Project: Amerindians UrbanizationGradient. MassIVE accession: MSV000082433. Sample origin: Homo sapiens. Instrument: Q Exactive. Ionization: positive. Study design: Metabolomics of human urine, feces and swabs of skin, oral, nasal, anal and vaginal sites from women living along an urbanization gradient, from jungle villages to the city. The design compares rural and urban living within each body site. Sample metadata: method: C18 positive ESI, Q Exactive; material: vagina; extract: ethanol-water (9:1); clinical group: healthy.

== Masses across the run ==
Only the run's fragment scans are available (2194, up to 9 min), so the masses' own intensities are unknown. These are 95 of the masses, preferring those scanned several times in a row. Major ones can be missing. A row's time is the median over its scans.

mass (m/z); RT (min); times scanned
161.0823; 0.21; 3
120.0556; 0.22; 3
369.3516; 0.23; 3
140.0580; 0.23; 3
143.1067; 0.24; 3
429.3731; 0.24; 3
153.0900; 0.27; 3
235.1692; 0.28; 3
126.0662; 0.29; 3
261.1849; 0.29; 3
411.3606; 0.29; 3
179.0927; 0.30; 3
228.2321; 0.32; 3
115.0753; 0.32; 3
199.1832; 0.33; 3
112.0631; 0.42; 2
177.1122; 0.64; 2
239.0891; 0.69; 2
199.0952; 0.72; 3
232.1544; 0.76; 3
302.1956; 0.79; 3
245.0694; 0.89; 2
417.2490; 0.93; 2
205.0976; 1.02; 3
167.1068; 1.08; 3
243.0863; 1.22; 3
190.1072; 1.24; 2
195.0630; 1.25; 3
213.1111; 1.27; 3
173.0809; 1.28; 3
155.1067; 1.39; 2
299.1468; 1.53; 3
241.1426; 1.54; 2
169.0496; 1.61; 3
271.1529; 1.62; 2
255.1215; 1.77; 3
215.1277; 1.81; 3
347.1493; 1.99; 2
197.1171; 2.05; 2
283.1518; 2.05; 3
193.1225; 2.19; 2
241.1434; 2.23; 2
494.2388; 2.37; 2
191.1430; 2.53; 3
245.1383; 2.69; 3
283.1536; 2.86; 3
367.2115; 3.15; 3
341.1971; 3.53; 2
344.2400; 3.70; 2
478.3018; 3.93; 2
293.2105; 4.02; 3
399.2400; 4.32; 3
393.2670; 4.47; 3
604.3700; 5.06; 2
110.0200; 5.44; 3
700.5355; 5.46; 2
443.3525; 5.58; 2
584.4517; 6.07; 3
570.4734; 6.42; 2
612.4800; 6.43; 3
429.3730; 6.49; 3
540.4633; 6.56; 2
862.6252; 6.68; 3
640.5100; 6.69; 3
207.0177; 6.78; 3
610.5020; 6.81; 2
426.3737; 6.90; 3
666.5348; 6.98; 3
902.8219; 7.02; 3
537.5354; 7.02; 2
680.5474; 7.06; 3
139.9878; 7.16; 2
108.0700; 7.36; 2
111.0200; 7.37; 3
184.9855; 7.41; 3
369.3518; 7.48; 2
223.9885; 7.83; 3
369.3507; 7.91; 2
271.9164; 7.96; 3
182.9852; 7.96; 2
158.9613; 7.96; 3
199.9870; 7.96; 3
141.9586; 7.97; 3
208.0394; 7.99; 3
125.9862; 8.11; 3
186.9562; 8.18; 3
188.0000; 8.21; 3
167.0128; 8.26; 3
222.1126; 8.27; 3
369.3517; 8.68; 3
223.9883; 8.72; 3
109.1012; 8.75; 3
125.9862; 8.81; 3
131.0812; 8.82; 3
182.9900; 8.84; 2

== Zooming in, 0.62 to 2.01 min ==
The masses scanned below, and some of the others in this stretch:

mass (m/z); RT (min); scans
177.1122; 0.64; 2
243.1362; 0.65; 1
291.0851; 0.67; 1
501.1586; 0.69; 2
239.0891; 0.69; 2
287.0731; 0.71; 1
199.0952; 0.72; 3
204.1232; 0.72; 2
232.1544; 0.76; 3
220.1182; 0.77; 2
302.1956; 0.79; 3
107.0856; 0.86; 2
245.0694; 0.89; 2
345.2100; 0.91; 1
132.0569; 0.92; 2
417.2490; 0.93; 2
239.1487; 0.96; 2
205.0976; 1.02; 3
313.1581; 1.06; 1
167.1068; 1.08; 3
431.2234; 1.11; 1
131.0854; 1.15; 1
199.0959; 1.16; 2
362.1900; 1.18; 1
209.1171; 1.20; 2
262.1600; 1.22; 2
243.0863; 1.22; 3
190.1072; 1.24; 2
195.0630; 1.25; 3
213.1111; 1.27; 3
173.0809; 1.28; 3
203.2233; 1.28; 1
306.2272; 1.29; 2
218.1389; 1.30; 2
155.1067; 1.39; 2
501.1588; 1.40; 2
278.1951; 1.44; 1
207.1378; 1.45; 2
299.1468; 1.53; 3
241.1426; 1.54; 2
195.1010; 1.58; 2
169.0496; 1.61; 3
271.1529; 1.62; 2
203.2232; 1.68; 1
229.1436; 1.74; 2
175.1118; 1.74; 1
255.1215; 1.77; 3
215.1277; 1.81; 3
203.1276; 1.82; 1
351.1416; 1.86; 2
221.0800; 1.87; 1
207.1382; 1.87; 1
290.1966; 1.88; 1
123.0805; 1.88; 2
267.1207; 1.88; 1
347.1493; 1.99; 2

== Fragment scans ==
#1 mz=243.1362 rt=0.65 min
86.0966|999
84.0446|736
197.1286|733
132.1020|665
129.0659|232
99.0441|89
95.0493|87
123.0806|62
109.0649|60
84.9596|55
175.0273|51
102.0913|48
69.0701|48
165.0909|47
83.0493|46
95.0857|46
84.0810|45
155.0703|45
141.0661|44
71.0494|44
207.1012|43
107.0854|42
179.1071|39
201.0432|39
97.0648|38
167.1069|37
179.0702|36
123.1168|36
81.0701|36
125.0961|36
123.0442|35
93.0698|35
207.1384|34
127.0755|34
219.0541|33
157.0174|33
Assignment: Low-mass fragments fit 86.0966 C5H12N+.

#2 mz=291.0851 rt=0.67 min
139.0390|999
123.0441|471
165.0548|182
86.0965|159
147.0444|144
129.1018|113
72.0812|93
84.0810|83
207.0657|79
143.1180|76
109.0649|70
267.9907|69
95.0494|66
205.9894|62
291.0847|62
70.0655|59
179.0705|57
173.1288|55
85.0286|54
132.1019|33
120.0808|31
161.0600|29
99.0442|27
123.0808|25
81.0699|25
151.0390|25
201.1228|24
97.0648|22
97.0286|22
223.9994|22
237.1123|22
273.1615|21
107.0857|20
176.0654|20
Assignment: Low-mass fragments fit 95.0494 C6H7O+, 86.0965 C5H12N+, 85.0286 C4H5O2+, 84.0810 C5H10N+, 72.0812 C4H10N+, 70.0655 C4H8N+.

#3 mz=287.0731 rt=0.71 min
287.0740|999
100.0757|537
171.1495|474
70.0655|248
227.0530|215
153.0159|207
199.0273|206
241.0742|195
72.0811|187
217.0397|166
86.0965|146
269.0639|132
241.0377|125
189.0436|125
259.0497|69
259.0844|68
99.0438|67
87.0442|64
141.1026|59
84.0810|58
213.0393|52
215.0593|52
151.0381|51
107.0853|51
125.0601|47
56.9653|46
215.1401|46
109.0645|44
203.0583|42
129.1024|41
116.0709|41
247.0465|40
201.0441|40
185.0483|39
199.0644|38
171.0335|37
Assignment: Losses from the precursor: H2O to 269.0639, C2H4O2 to 227.0530. Low-mass fragments fit 125.0601 C7H9O2+, 107.0853 C8H11+, 87.0442 C4H7O2+, 86.0965 C5H12N+, 84.0810 C5H10N+, 72.0811 C4H10N+, 70.0655 C4H8N+.

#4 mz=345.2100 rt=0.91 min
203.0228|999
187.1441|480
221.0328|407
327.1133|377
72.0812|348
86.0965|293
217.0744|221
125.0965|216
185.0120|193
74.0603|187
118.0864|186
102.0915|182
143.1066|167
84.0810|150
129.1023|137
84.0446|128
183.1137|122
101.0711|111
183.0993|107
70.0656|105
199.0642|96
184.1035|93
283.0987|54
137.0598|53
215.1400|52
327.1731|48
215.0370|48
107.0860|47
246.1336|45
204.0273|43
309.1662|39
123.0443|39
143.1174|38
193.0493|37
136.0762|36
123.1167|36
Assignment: Low-mass fragments fit 118.0864 C5H12NO2+, 102.0915 C5H12NO+, 101.0711 C4H9N2O+, 86.0965 C5H12N+, 84.0810 C5H10N+, 84.0446 C4H6NO+, 74.0603 C3H8NO+, 72.0812 C4H10N+, 70.0656 C4H8N+.

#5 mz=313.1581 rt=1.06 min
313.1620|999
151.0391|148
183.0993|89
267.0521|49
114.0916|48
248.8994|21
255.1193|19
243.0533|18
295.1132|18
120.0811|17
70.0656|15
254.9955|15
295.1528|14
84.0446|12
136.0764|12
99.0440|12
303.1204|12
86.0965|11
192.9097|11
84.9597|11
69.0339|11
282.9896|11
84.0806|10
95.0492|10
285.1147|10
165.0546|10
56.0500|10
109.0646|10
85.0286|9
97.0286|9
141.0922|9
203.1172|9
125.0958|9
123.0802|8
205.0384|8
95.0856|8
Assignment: Low-mass fragments fit 136.0764 C8H10NO+, 120.0811 C8H10N+, 114.0916 C6H12NO+, 97.0286 C5H5O2+, 95.0856 C7H11+, 86.0965 C5H12N+, 85.0286 C4H5O2+, 84.0806 C5H10N+, 84.0446 C4H6NO+, 70.0656 C4H8N+, 69.0339 C4H5O+, 56.0500 C3H6N+.

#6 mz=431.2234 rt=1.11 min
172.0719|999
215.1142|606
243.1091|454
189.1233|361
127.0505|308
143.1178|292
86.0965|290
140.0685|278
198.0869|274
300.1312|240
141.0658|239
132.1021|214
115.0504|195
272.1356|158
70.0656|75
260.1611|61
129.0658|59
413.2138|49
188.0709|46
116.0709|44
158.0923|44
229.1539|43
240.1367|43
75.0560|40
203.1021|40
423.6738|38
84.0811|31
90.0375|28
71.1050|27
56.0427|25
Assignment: Low-mass fragments fit 141.0658 C6H9N2O2+, 129.0658 C5H9N2O2+, 127.0505 C5H7N2O2+, 115.0504 C4H7N2O2+, 86.0965 C5H12N+, 70.0656 C4H8N+.

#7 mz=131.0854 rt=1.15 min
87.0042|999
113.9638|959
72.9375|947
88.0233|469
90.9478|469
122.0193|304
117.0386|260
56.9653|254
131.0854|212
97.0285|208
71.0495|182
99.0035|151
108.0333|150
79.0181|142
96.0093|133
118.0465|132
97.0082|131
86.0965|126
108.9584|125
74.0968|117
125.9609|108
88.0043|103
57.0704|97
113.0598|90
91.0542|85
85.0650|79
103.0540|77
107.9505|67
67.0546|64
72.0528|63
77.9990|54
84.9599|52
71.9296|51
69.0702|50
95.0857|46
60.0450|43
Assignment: Low-mass fragments fit 103.0540 C8H7+, 91.0542 C7H7+, 67.0546 C5H7+, 57.0704 C4H9+.

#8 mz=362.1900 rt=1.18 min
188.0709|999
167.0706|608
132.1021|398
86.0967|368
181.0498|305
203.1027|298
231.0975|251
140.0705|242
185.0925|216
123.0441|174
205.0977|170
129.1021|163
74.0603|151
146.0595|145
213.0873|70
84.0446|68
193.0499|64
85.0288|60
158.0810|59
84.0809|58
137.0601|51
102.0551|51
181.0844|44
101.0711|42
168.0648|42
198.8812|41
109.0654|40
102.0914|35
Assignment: Low-mass fragments fit 102.0551 C4H8NO2+, 86.0967 C5H12N+, 85.0288 C4H5O2+, 84.0809 C5H10N+, 84.0446 C4H6NO+, 74.0603 C3H8NO+.

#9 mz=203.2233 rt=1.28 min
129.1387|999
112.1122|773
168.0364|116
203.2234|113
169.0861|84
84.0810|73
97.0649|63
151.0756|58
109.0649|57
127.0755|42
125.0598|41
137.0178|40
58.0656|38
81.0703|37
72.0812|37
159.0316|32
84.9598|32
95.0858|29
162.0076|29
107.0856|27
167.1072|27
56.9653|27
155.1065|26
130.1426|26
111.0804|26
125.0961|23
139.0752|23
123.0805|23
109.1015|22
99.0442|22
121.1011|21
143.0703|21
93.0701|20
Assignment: Likely Spermine, NCCCNCCCCNCCCN or a close isomer (C10H26N4, [M+H]+). Likely class: Organonitrogen compounds.
Fragment ions: 203.2234 C10H27N4+ precursor; 129.1387 C7H17N2+ (C3H10N2 lost); 84.0810 C5H10N+
Candidates for C10H26N4 [M+H]+, with the chance of each: Spermine, NCCCNCCCCNCCCN: 0.44; something else: 0.56

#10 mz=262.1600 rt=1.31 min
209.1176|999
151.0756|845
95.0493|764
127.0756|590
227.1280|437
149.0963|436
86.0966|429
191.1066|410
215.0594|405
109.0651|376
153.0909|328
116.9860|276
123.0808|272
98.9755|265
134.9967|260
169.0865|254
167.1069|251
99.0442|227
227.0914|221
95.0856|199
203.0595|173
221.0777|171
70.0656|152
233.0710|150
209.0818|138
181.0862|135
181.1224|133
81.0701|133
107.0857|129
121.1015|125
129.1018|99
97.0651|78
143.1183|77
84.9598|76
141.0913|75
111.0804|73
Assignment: Low-mass fragments fit 143.1183 C7H15N2O+, 141.0913 C8H13O2+, 127.0756 C7H11O2+, 97.0651 C6H9O+, 95.0856 C7H11+, 86.0966 C5H12N+, 81.0701 C6H9+, 70.0656 C4H8N+.

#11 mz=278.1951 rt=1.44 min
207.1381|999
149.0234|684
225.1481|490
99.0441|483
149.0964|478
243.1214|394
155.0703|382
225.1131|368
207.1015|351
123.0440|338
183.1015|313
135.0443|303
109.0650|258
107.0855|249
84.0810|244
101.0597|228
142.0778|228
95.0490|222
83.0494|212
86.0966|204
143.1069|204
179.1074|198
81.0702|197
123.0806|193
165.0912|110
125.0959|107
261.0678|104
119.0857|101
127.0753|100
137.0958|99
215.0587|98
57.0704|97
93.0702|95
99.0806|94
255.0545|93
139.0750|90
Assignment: Ion formula probably C13H28NO5+.
Fragment ions: 225.1481 C13H21O3+ (2 H2O + NH3 lost); 207.1381 C13H19O2+; 183.1015 C10H15O3+; 179.1074 C11H15O2+; 165.0912 C10H13O2+; 149.0964 C10H13O+; 143.1069 C8H15O2+; 142.0778 C11H10+•; 139.0750 C8H11O2+; 137.0958 C9H13O+; 135.0443 C8H7O2+; 127.0753 C7H11O2+; 123.0440 C7H7O2+; 119.0857 C9H11+; 109.0650 C7H9O+; 107.0855 C8H11+; 101.0597 C5H9O2+; 99.0806 C6H11O+; 99.0441 C5H7O2+; 95.0490 C6H7O+; 93.0702 C7H9+; 83.0494 C5H7O+; 81.0702 C6H9+; 57.0704 C4H9+

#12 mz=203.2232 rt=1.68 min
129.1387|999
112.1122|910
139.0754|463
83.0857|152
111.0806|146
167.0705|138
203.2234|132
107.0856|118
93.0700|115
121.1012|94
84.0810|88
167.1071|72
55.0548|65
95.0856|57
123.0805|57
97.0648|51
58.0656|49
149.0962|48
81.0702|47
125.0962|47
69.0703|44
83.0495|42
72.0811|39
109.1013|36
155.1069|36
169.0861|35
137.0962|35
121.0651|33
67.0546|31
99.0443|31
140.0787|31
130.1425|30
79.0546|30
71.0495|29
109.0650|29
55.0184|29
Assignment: Tentatively Spermine, NCCCNCCCCNCCCN (C10H26N4, [M+H]+).

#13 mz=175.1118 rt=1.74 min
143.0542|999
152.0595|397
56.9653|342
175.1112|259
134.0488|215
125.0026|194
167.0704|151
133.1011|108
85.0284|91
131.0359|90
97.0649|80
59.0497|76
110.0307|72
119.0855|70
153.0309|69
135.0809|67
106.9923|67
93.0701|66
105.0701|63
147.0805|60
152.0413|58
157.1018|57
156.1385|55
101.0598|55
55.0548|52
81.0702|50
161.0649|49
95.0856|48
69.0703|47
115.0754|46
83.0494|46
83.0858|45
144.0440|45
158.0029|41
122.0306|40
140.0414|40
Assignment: Ion formula probably C12H15O+. Some main peaks are unassigned, so the spectrum may be mixed.

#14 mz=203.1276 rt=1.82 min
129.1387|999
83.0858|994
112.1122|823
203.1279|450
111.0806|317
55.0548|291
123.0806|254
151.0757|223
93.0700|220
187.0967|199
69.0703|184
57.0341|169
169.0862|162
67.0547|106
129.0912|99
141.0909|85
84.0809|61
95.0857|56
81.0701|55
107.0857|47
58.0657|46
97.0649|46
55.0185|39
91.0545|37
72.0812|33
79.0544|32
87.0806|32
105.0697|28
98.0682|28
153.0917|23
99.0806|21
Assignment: C10H19O4+; most likely C10H18O4 as [M+H]+. No structure assigned. This scan alone may not settle the call.
Fragment ions: 203.1279 C10H19O4+ precursor; 187.0967 C9H15O4+ (CH4 lost); 169.0862 C9H13O3+; 151.0757 C9H11O2+; 141.0909 C8H13O2+ (C2H6O2 lost); 129.0912 C7H13O2+ (C3H6O2 lost); 111.0806 C7H11O+ (C3H8O3 lost); 107.0857 C8H11+; 97.0649 C6H9O+; 95.0857 C7H11+; 93.0700 C7H9+; 83.0858 C6H11+; 81.0701 C6H9+; 69.0703 C5H9+; 67.0547 C5H7+; 57.0341 C3H5O+; 55.0548 C4H7+

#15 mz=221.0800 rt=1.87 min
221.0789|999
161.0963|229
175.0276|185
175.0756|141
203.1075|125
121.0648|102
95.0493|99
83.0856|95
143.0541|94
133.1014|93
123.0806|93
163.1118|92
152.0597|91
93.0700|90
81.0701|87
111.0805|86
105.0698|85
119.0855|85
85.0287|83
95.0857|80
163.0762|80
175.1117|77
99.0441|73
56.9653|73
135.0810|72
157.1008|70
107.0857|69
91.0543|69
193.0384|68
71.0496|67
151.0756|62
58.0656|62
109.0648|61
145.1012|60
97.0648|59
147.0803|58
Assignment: Losses from the precursor: CH2O2 to 175.0756, C2H2O3 to 147.0803. Low-mass fragments fit 145.1012 C11H13+, 135.0810 C9H11O+, 119.0855 C9H11+, 107.0857 C8H11+, 105.0698 C8H9+, 95.0857 C7H11+, 93.0700 C7H9+, 91.0543 C7H7+, 85.0287 C4H5O2+, 83.0856 C6H11+, 81.0701 C6H9+, 71.0496 C4H7O+, 58.0656 C3H8N+.

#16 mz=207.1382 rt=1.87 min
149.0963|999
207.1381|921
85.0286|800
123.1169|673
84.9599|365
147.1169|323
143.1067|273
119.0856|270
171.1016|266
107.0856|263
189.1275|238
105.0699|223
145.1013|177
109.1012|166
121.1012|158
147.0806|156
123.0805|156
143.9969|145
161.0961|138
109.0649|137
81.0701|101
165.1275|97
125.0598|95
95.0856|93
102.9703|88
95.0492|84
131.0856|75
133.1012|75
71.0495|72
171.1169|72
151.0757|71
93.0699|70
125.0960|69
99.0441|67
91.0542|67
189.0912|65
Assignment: C13H19O2+; most likely C13H18O2 as [M+H]+. No structure assigned.
Fragment ions: 207.1381 C13H19O2+ precursor; 189.1275 C13H17O+ (H2O lost); 171.1169 C13H15+ (2 H2O lost); 165.1275 C11H17O+ (C2H2O lost); 161.0961 C11H13O+ (C2H6O lost); 151.0757 C9H11O2+ (C4H8 lost); 149.0963 C10H13O+ (C3H6O lost); 147.1169 C11H15+ (C2H4O2 lost); 147.0806 C10H11O+ (C3H8O lost); 145.1013 C11H13+ (C2H6O2 lost); 143.1067 C8H15O2+ (C5H4 lost); 131.0856 C10H11+ (C3H8O2 lost); 125.0598 C7H9O2+ (C6H10 lost); 123.1169 C9H15+ (C4H4O2 lost); 119.0856 C9H11+ (C4H8O2 lost); 109.1012 C8H13+ (C5H6O2 lost); 109.0649 C7H9O+ (C6H10O lost); 107.0856 C8H11+; 105.0699 C8H9+; 99.0441 C5H7O2+; 95.0856 C7H11+; 95.0492 C6H7O+; 93.0699 C7H9+; 91.0542 C7H7+; 85.0286 C4H5O2+; 81.0701 C6H9+; 71.0495 C4H7O+

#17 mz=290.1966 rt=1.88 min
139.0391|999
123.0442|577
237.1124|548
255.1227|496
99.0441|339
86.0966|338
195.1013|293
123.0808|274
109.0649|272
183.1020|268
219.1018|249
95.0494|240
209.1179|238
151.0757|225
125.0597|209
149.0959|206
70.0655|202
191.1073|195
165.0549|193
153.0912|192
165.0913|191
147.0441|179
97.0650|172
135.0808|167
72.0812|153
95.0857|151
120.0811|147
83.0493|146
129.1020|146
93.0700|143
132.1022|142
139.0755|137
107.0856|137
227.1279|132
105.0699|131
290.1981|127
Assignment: C14H28NO5+; most likely C14H27NO5 as [M+H]+. No structure assigned. This scan alone may not settle the call.
Fragment ions: 290.1981 C14H28NO5+ precursor; 227.1279 C12H19O4+; 209.1179 C12H17O3+; 195.1013 C11H15O3+; 191.1073 C12H15O2+; 153.0912 C9H13O2+; 151.0757 C9H11O2+; 149.0959 C10H13O+; 147.0441 C9H7O2+; 139.0755 C8H11O2+; 139.0391 C7H7O3+; 135.0808 C9H11O+; 132.1022 C6H14NO2+; 125.0597 C7H9O2+; 123.0442 C7H7O2+; 120.0811 C8H10N+; 109.0649 C7H9O+; 107.0856 C8H11+; 105.0699 C8H9+; 99.0441 C5H7O2+; 97.0650 C6H9O+; 95.0857 C7H11+; 95.0494 C6H7O+; 93.0700 C7H9+; 86.0966 C5H12N+; 83.0493 C5H7O+; 72.0812 C4H10N+; 70.0655 C4H8N+

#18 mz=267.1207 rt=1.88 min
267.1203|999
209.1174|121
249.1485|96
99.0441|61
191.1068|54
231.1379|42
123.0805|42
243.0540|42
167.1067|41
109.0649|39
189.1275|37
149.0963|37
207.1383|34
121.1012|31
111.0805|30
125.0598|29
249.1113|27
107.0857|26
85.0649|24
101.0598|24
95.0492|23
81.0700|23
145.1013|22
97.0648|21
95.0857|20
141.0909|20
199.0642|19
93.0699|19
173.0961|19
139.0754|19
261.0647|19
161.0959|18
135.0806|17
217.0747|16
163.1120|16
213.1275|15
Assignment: C12H20NaO5+; most likely C12H20O5 as [M+Na]+. No structure assigned.
Fragment ions: 267.1203 C12H20NaO5+ precursor; 249.1113 C12H18NaO4+ (H2O lost); 209.1174 C12H17O3+; 191.1068 C12H15O2+; 173.0961 C12H13O+; 167.1067 C10H15O2+; 163.1120 C11H15O+; 161.0959 C11H13O+; 149.0963 C10H13O+; 145.1013 C11H13+; 141.0909 C8H13O2+; 139.0754 C8H11O2+; 135.0806 C9H11O+; 125.0598 C7H9O2+; 111.0805 C7H11O+; 109.0649 C7H9O+; 107.0857 C8H11+; 101.0598 C5H9O2+; 99.0441 C5H7O2+; 97.0648 C6H9O+; 95.0857 C7H11+; 95.0492 C6H7O+; 93.0699 C7H9+; 85.0649 C5H9O+; 81.0700 C6H9+

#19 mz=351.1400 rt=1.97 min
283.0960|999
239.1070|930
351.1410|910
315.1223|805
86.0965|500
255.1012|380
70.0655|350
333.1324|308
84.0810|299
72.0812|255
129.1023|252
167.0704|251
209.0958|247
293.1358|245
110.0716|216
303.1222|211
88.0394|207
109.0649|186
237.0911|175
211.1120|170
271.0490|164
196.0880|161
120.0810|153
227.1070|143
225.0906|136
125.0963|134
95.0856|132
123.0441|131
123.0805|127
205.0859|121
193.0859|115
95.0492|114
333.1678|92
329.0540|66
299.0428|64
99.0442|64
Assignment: Reads as calcium adduct ion (CaC18H28O2Cl+).

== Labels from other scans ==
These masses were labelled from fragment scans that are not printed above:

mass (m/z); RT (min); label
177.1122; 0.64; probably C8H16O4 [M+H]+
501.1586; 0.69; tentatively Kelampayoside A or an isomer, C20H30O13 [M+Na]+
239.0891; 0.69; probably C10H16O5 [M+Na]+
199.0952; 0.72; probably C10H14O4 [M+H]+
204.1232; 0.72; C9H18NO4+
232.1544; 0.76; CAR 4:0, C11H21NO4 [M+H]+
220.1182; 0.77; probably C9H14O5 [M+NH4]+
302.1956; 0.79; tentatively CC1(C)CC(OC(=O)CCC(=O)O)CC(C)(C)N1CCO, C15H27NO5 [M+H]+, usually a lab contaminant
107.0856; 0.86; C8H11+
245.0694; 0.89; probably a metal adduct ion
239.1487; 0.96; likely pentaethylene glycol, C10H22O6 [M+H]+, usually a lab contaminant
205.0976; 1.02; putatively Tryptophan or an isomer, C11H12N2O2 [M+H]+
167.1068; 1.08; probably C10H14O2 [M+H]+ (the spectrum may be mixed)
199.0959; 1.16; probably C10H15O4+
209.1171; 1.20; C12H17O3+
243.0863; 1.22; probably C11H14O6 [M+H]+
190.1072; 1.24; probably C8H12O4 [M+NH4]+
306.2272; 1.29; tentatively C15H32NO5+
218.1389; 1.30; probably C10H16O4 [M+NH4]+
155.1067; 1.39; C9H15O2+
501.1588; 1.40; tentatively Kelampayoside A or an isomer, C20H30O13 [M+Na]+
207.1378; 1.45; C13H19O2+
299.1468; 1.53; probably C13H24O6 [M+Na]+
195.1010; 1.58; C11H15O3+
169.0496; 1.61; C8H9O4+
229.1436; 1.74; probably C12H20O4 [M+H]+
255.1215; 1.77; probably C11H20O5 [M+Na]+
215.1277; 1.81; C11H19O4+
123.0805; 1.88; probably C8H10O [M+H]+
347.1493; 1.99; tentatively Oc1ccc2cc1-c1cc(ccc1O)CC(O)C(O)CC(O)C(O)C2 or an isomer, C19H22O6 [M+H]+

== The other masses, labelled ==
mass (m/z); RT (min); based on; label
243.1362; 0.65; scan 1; no label
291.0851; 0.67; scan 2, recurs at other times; no label (perhaps background, or a peak's tail)
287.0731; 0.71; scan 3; no label
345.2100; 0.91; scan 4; no label
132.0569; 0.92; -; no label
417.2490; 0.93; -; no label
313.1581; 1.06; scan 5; no label
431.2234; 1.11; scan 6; no label
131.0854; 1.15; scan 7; no label
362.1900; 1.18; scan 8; no label
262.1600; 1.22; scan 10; no label
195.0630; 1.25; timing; probably [M+Na]+ of the molecule that gives 190.1072 (C8H12O4)
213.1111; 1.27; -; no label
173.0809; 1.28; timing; probably [M+H]+ of the molecule that gives 190.1072 (C8H12O4)
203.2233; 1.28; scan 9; likely Spermine or an isomer, C10H26N4 [M+H]+
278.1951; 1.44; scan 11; tentatively C13H28NO5+
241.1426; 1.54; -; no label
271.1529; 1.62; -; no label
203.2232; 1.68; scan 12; tentatively Spermine, C10H26N4 [M+H]+
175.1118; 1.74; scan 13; tentatively C12H15O+ (the spectrum may be mixed)
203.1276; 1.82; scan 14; probably C10H18O4 [M+H]+
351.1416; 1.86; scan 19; probably a calcium adduct ion
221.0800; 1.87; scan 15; no label
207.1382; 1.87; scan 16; probably C13H18O2 [M+H]+
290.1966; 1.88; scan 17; probably C14H27NO5 [M+H]+
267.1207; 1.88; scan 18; probably C12H20O5 [M+Na]+

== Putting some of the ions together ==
- At 1.24 min, 3 masses probably come from one molecule, C8H12O4: 190.1072 [M+NH4]+, 173.0809 [M+H]+ and 195.0630 [M+Na]+.